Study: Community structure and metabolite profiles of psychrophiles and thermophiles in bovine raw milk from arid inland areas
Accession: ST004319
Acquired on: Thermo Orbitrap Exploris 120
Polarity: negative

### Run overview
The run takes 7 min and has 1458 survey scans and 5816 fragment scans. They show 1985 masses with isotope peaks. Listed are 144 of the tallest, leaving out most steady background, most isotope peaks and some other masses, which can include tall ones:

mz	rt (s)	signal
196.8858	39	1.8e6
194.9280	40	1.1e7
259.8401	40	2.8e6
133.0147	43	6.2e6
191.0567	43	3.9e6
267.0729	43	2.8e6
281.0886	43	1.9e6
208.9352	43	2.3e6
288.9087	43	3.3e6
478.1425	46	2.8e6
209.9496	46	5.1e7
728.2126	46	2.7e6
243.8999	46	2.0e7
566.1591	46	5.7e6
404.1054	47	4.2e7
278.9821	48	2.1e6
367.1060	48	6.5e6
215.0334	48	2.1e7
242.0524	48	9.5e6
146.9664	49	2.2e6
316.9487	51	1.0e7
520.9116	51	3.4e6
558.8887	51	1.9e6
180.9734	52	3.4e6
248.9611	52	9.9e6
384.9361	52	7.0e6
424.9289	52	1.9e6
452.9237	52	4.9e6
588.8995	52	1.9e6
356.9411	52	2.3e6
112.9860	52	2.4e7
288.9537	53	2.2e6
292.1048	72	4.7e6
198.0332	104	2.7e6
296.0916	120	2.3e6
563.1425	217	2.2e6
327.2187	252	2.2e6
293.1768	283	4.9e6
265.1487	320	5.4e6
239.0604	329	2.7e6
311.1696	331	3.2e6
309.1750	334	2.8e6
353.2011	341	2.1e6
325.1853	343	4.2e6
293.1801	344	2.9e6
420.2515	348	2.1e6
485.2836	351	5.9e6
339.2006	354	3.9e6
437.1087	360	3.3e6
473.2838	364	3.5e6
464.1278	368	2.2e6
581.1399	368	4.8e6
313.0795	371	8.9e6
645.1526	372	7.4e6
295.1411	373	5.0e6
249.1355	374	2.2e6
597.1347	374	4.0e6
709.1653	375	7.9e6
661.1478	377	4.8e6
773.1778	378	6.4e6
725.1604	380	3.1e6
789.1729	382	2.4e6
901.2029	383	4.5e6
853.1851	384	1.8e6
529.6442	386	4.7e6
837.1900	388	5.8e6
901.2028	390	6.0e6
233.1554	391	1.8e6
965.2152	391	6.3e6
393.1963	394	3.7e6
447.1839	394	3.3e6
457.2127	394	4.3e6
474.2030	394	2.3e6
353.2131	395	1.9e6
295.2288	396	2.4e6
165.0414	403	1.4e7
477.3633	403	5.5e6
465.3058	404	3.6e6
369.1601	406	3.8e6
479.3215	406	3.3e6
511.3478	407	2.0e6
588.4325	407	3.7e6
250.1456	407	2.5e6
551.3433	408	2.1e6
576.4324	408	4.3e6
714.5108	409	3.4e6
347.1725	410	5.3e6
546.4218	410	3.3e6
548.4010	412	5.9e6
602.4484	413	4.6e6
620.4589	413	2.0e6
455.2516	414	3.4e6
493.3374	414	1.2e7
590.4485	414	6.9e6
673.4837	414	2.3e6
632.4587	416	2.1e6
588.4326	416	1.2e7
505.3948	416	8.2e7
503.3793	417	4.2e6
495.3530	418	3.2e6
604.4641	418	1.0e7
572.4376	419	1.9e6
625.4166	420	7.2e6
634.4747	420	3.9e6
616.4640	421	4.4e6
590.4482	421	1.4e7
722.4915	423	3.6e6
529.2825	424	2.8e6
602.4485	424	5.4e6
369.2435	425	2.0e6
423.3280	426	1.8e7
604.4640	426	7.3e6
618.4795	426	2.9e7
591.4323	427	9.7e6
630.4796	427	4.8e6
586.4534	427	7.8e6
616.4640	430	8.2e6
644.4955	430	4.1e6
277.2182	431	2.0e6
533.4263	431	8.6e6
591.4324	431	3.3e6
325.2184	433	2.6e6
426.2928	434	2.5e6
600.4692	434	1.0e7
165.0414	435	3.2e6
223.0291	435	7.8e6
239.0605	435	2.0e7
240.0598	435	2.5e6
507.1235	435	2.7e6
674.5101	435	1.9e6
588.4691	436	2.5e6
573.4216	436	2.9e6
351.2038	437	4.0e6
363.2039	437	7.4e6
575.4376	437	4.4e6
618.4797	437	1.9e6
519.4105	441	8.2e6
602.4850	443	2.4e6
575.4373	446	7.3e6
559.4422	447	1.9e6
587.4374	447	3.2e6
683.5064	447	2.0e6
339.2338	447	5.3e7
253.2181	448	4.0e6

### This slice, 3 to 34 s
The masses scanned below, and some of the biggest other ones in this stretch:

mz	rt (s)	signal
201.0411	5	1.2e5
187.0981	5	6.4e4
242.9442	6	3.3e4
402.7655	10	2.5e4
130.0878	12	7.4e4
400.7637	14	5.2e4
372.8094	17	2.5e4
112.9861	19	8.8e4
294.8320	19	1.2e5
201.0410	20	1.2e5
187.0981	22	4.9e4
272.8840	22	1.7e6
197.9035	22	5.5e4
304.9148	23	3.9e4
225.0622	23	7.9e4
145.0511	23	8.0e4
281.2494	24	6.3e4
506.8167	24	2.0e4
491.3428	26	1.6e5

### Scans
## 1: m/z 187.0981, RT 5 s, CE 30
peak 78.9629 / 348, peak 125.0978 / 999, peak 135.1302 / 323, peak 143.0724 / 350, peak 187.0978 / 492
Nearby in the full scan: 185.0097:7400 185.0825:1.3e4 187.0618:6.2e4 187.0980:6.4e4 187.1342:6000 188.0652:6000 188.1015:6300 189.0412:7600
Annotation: Likely formula C9H16O4 ([M-H]-, ion C9H15O4-). Estimated probability 0.81. The spectrum may be mixed.
Possible structures for C9H16O4 [M-H]- (probability): 36% Azelaic acid, O=C(O)CCCCCCCC(=O)O; 64% other
Peak formulas, by exact mass: 187.0978 = precursor; 143.0724 = C7H11O3- loss of C2H4O; 125.0978 = C8H13O- loss of CH2O3

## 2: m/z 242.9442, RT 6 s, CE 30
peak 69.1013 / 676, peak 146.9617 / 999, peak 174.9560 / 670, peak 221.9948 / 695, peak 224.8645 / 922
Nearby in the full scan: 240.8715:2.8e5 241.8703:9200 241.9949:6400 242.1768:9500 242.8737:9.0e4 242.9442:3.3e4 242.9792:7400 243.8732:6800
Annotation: Likely inorganic or metal-containing ion. Estimated probability 0.65. The spectrum may be mixed.

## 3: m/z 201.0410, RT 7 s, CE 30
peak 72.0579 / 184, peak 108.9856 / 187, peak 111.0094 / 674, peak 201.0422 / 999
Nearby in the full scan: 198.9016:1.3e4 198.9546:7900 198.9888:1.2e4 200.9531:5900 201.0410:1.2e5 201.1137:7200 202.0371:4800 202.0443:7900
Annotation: Ion formula C8H9O6-; adduct and structure open. Estimated probability 0.97.
Possible structures for C8H10O6 [M-H]- (probability): 8% Ethyl aconitate, CCOC(=O)C=C(CC(=O)O)C(=O)O; 4% 2-[2-(2-ethoxy-2-oxoethyl)-3-oxooxiran-2-yl]acetic acid, CCOC(=O)CC1(CC(=O)O)OC1=O; 4% COC1C(=O)OC2C(OC)C(=O)OC12; 84% other
Peak formulas, by exact mass: 201.0422 = precursor; 111.0094 = C5H3O3- loss of C3H6O3

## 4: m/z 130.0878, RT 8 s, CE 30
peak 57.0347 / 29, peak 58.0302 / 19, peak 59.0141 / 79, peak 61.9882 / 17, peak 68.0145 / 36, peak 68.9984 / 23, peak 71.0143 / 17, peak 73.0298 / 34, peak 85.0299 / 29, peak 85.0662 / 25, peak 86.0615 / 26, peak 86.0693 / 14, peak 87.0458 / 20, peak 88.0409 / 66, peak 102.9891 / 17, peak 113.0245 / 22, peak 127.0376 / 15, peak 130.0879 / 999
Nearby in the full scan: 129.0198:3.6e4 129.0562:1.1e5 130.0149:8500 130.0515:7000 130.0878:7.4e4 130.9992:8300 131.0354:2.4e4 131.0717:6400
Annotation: Ion formula C6H12NO2-; adduct and structure open. Estimated probability 1.00.
Peak formulas, by exact mass: 130.0879 = precursor; 88.0409 = C3H6NO2- loss of C3H6; 87.0458 = C4H7O2- loss of C2H5N; 86.0615 = C4H8NO- loss of C2H4O; 85.0662 = C5H9O- loss of CH3NO; 85.0299 = C4H5O2- loss of C2H7N; 73.0298 = C3H5O2- loss of C3H7N; 71.0143 = C3H3O2- loss of C3H9N; 68.9984 = C3HO2-; 68.0145 = C3H2NO-; 59.0141 = C2H3O2- loss of C4H9N; 58.0302 = C2H4NO- loss of C4H8O; 57.0347 = C3H5O- loss of C3H7NO

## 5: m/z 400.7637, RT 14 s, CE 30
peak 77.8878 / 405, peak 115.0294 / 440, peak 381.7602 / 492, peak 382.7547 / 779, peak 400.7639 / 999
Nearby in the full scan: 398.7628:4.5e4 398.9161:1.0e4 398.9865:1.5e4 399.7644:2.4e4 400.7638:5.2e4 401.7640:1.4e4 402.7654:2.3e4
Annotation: Likely inorganic or metal-containing ion. Estimated probability 0.65.

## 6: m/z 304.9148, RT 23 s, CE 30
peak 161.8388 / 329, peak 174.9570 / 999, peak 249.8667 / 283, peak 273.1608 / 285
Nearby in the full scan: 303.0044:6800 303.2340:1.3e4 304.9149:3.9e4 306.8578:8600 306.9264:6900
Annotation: Likely inorganic or metal-containing ion. Estimated probability 0.65.

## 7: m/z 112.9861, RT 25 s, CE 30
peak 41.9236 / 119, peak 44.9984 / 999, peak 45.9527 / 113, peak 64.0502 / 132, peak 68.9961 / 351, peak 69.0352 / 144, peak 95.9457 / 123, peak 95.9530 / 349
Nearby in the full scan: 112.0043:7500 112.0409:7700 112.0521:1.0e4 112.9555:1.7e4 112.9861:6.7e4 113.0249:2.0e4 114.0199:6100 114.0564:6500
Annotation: Ion formula C2F3O2-; adduct and structure open. Some main peaks are unassigned, so the spectrum may be mixed.

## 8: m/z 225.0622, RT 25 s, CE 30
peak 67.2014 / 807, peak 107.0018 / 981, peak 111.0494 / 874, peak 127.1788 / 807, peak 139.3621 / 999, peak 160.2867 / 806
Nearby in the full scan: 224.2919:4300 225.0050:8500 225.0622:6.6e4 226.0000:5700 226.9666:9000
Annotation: Ion formula C7H13O8-; adduct and structure open. This scan alone may not settle the call. Some main peaks are unassigned, so the spectrum may be mixed.

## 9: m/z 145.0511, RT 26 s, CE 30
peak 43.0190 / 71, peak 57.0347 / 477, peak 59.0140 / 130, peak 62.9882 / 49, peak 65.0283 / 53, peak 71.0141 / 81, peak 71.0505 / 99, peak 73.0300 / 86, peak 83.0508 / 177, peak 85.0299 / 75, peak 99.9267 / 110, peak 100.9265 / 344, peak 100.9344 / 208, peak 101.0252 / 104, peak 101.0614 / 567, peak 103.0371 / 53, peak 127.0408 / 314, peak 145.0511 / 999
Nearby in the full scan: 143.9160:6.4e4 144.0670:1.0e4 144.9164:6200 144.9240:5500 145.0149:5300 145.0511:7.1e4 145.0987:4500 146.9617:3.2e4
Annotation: Ion formula C6H9O4-; adduct and structure open. Estimated probability 1.00.
Peak formulas, by exact mass: 145.0511 = precursor; 127.0408 = C6H7O3- loss of H2O; 101.0614 = C5H9O2- loss of CO2; 101.0252 = C4H5O3- loss of C2H4O; 85.0299 = C4H5O2- loss of C2H4O2; 83.0508 = C5H7O- loss of CH2O3; 73.0300 = C3H5O2- loss of C3H4O2; 71.0505 = C4H7O- loss of C2H2O3; 71.0141 = C3H3O2- loss of C3H6O2; 59.0140 = C2H3O2- loss of C4H6O2; 57.0347 = C3H5O- loss of C3H4O3; 43.0190 = C2H3O-

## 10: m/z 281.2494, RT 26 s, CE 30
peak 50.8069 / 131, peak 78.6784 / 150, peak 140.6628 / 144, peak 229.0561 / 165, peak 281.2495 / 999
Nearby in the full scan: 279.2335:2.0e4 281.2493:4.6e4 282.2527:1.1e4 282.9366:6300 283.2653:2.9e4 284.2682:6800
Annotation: Ion formula C18H33O2-; adduct and structure open. This scan alone may not settle the call.

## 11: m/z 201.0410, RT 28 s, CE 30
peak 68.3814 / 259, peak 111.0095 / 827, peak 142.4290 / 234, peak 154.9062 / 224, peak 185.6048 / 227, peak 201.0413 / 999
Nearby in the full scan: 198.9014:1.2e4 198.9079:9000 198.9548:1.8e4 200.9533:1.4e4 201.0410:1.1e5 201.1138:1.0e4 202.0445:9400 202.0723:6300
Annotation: Ion formula C8H9O6-; adduct and structure open. This scan alone may not settle the call.

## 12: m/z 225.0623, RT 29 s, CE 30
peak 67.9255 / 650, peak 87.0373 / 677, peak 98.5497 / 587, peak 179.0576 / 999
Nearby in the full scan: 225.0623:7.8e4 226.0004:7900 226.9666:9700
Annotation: Ion formula C7H13O8-; adduct and structure open. This scan alone may not settle the call. Some main peaks are unassigned, so the spectrum may be mixed.

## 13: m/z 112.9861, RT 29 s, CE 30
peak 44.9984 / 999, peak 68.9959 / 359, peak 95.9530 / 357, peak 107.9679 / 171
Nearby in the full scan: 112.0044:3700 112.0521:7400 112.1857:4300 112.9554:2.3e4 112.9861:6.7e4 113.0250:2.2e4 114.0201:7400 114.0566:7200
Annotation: Ion formula C2F3O2-; adduct and structure open. Some main peaks are unassigned, so the spectrum may be mixed.

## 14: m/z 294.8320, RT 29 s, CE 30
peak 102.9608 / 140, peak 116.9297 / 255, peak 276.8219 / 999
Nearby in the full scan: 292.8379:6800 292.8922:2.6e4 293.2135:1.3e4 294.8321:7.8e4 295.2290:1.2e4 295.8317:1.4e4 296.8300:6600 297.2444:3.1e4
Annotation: Likely inorganic or metal-containing ion. This scan alone may not settle the call. Estimated probability 0.78.

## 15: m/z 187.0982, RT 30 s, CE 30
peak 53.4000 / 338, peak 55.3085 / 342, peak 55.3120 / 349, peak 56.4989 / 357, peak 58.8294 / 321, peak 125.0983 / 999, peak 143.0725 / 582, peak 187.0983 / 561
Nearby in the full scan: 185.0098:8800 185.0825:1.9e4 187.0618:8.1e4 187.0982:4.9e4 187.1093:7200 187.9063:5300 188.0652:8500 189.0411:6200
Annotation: Likely formula C9H16O4 ([M-H]-, ion C9H15O4-). The spectrum may be mixed.

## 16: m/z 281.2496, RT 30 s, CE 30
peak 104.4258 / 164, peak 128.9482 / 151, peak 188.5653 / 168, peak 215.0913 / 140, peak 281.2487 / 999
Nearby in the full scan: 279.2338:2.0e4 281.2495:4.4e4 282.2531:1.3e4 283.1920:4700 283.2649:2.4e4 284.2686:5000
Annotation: Ion formula C18H33O2-; adduct and structure open. This scan alone may not settle the call.

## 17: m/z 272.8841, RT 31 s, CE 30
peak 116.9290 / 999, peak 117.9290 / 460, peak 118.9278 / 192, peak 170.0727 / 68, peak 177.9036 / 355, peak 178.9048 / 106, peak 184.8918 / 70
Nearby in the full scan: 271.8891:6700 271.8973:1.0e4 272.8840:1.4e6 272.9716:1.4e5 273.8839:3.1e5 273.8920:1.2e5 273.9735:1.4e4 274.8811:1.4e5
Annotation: Likely inorganic or metal-containing ion. Estimated probability 0.80.

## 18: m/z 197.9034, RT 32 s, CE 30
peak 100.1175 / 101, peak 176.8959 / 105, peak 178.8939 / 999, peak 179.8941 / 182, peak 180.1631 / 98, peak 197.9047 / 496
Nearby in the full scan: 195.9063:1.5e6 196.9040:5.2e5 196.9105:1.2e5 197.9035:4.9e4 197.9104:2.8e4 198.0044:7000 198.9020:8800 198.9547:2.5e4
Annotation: Likely inorganic or metal-containing ion. This scan alone may not settle the call. Estimated probability 0.78.

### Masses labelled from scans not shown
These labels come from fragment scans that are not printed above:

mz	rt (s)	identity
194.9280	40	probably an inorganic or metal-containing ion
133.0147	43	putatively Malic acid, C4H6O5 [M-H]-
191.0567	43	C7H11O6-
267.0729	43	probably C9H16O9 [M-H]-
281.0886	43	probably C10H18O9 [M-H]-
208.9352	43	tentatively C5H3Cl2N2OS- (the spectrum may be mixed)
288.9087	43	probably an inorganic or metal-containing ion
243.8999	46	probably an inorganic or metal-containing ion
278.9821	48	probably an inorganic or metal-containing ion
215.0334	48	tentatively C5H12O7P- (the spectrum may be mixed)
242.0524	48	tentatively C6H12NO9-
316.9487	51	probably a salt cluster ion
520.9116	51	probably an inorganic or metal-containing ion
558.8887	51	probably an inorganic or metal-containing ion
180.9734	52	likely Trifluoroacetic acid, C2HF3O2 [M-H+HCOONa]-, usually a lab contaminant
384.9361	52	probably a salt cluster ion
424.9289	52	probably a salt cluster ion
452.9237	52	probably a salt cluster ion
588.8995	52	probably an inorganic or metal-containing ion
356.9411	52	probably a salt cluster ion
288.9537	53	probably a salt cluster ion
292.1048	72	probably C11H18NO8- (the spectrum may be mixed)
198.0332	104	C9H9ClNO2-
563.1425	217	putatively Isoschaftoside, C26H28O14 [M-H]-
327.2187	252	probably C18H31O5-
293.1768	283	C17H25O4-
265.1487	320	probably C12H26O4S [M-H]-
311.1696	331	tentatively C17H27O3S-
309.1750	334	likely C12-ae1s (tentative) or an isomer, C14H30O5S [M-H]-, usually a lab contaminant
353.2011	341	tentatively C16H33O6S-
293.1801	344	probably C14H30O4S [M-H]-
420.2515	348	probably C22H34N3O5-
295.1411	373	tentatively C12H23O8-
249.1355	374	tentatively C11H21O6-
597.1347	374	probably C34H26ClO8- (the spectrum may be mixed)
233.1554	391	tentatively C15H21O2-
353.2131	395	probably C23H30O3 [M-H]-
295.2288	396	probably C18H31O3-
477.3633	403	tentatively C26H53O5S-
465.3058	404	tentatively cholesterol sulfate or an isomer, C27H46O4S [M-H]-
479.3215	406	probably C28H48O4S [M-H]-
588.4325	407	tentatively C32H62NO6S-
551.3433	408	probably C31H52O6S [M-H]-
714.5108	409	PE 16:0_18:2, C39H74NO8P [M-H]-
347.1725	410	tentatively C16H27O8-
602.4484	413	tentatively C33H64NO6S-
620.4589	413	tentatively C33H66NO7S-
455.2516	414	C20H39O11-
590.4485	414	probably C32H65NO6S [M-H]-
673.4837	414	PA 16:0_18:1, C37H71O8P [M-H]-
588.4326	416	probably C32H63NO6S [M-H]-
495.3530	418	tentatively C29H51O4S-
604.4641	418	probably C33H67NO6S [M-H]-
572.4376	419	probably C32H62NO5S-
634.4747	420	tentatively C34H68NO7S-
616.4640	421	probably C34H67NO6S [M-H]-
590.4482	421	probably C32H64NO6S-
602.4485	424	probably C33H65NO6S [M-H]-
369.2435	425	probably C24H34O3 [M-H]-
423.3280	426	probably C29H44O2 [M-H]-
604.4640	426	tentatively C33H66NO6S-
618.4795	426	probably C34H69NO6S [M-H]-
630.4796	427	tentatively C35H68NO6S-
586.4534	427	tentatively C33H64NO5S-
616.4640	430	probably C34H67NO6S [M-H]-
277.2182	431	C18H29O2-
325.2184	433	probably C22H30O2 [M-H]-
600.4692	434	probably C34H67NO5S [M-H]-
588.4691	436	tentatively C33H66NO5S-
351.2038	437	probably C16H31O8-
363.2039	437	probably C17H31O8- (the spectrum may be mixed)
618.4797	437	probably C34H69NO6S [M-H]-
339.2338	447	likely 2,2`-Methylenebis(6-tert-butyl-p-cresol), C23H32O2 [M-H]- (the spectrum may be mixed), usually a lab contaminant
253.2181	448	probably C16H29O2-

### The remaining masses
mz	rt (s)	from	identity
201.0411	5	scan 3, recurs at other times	C8H9O6- (perhaps background, or a peak's tail)
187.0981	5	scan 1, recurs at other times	probably C9H16O4 [M-H]- (the spectrum may be mixed) (perhaps background, or a peak's tail)
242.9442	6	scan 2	probably an inorganic or metal-containing ion
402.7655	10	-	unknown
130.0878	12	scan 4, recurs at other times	C6H12NO2- (perhaps background, or a peak's tail)
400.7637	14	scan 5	probably an inorganic or metal-containing ion
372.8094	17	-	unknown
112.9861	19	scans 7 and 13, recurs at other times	probably C2F3O2- (the spectrum may be mixed) (perhaps background, or a peak's tail)
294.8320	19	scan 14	probably an inorganic or metal-containing ion
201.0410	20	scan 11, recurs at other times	probably C8H9O6- (perhaps background, or a peak's tail)
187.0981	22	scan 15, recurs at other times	probably C9H16O4 [M-H]- (the spectrum may be mixed) (perhaps background, or a peak's tail)
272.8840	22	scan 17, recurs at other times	probably an inorganic or metal-containing ion (perhaps background, or a peak's tail)
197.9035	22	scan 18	probably an inorganic or metal-containing ion
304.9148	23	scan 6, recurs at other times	probably an inorganic or metal-containing ion (perhaps background, or a peak's tail)
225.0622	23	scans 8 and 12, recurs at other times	probably C7H13O8- (the spectrum may be mixed) (perhaps background, or a peak's tail)
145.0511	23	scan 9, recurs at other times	C6H9O4- (perhaps background, or a peak's tail)
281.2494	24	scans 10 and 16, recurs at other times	probably C18H33O2- (perhaps background, or a peak's tail)
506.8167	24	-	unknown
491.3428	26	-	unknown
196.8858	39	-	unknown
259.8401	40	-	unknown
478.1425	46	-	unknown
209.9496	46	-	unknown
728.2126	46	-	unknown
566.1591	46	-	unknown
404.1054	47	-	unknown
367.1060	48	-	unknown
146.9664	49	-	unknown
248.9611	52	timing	probably [2M+Na-2H]- of the molecule that gives 180.9734 (likely Trifluoroacetic acid), usually a lab contaminant
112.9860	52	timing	probably [M-H]- of the molecule that gives 180.9734 (likely Trifluoroacetic acid), usually a lab contaminant
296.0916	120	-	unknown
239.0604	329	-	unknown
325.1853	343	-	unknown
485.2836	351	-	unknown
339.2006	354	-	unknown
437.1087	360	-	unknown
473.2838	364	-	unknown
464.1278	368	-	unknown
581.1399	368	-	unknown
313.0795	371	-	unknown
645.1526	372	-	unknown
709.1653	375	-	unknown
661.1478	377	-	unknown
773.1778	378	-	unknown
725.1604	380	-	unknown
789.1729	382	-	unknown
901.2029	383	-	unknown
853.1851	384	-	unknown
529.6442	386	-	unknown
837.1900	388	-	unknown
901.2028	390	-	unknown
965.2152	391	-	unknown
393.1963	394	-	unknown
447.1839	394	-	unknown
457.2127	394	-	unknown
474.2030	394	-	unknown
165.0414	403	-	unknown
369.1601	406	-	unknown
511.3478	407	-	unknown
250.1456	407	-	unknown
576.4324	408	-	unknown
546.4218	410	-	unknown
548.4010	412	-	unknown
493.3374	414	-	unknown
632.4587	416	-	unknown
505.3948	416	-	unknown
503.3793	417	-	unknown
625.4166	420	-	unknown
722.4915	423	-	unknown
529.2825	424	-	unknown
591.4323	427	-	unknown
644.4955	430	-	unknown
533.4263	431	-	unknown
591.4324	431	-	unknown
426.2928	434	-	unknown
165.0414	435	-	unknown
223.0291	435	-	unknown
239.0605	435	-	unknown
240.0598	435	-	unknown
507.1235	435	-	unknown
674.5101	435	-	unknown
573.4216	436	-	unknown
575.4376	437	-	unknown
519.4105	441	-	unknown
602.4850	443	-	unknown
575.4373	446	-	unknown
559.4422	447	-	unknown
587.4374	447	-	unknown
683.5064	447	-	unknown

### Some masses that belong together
- At 52 s, 3 masses probably come from one molecule, likely Trifluoroacetic acid (C2HF3O2), usually a lab contaminant: 180.9734 [M-H+HCOONa]-, 112.9860 [M-H]- and 248.9611 [2M+Na-2H]-.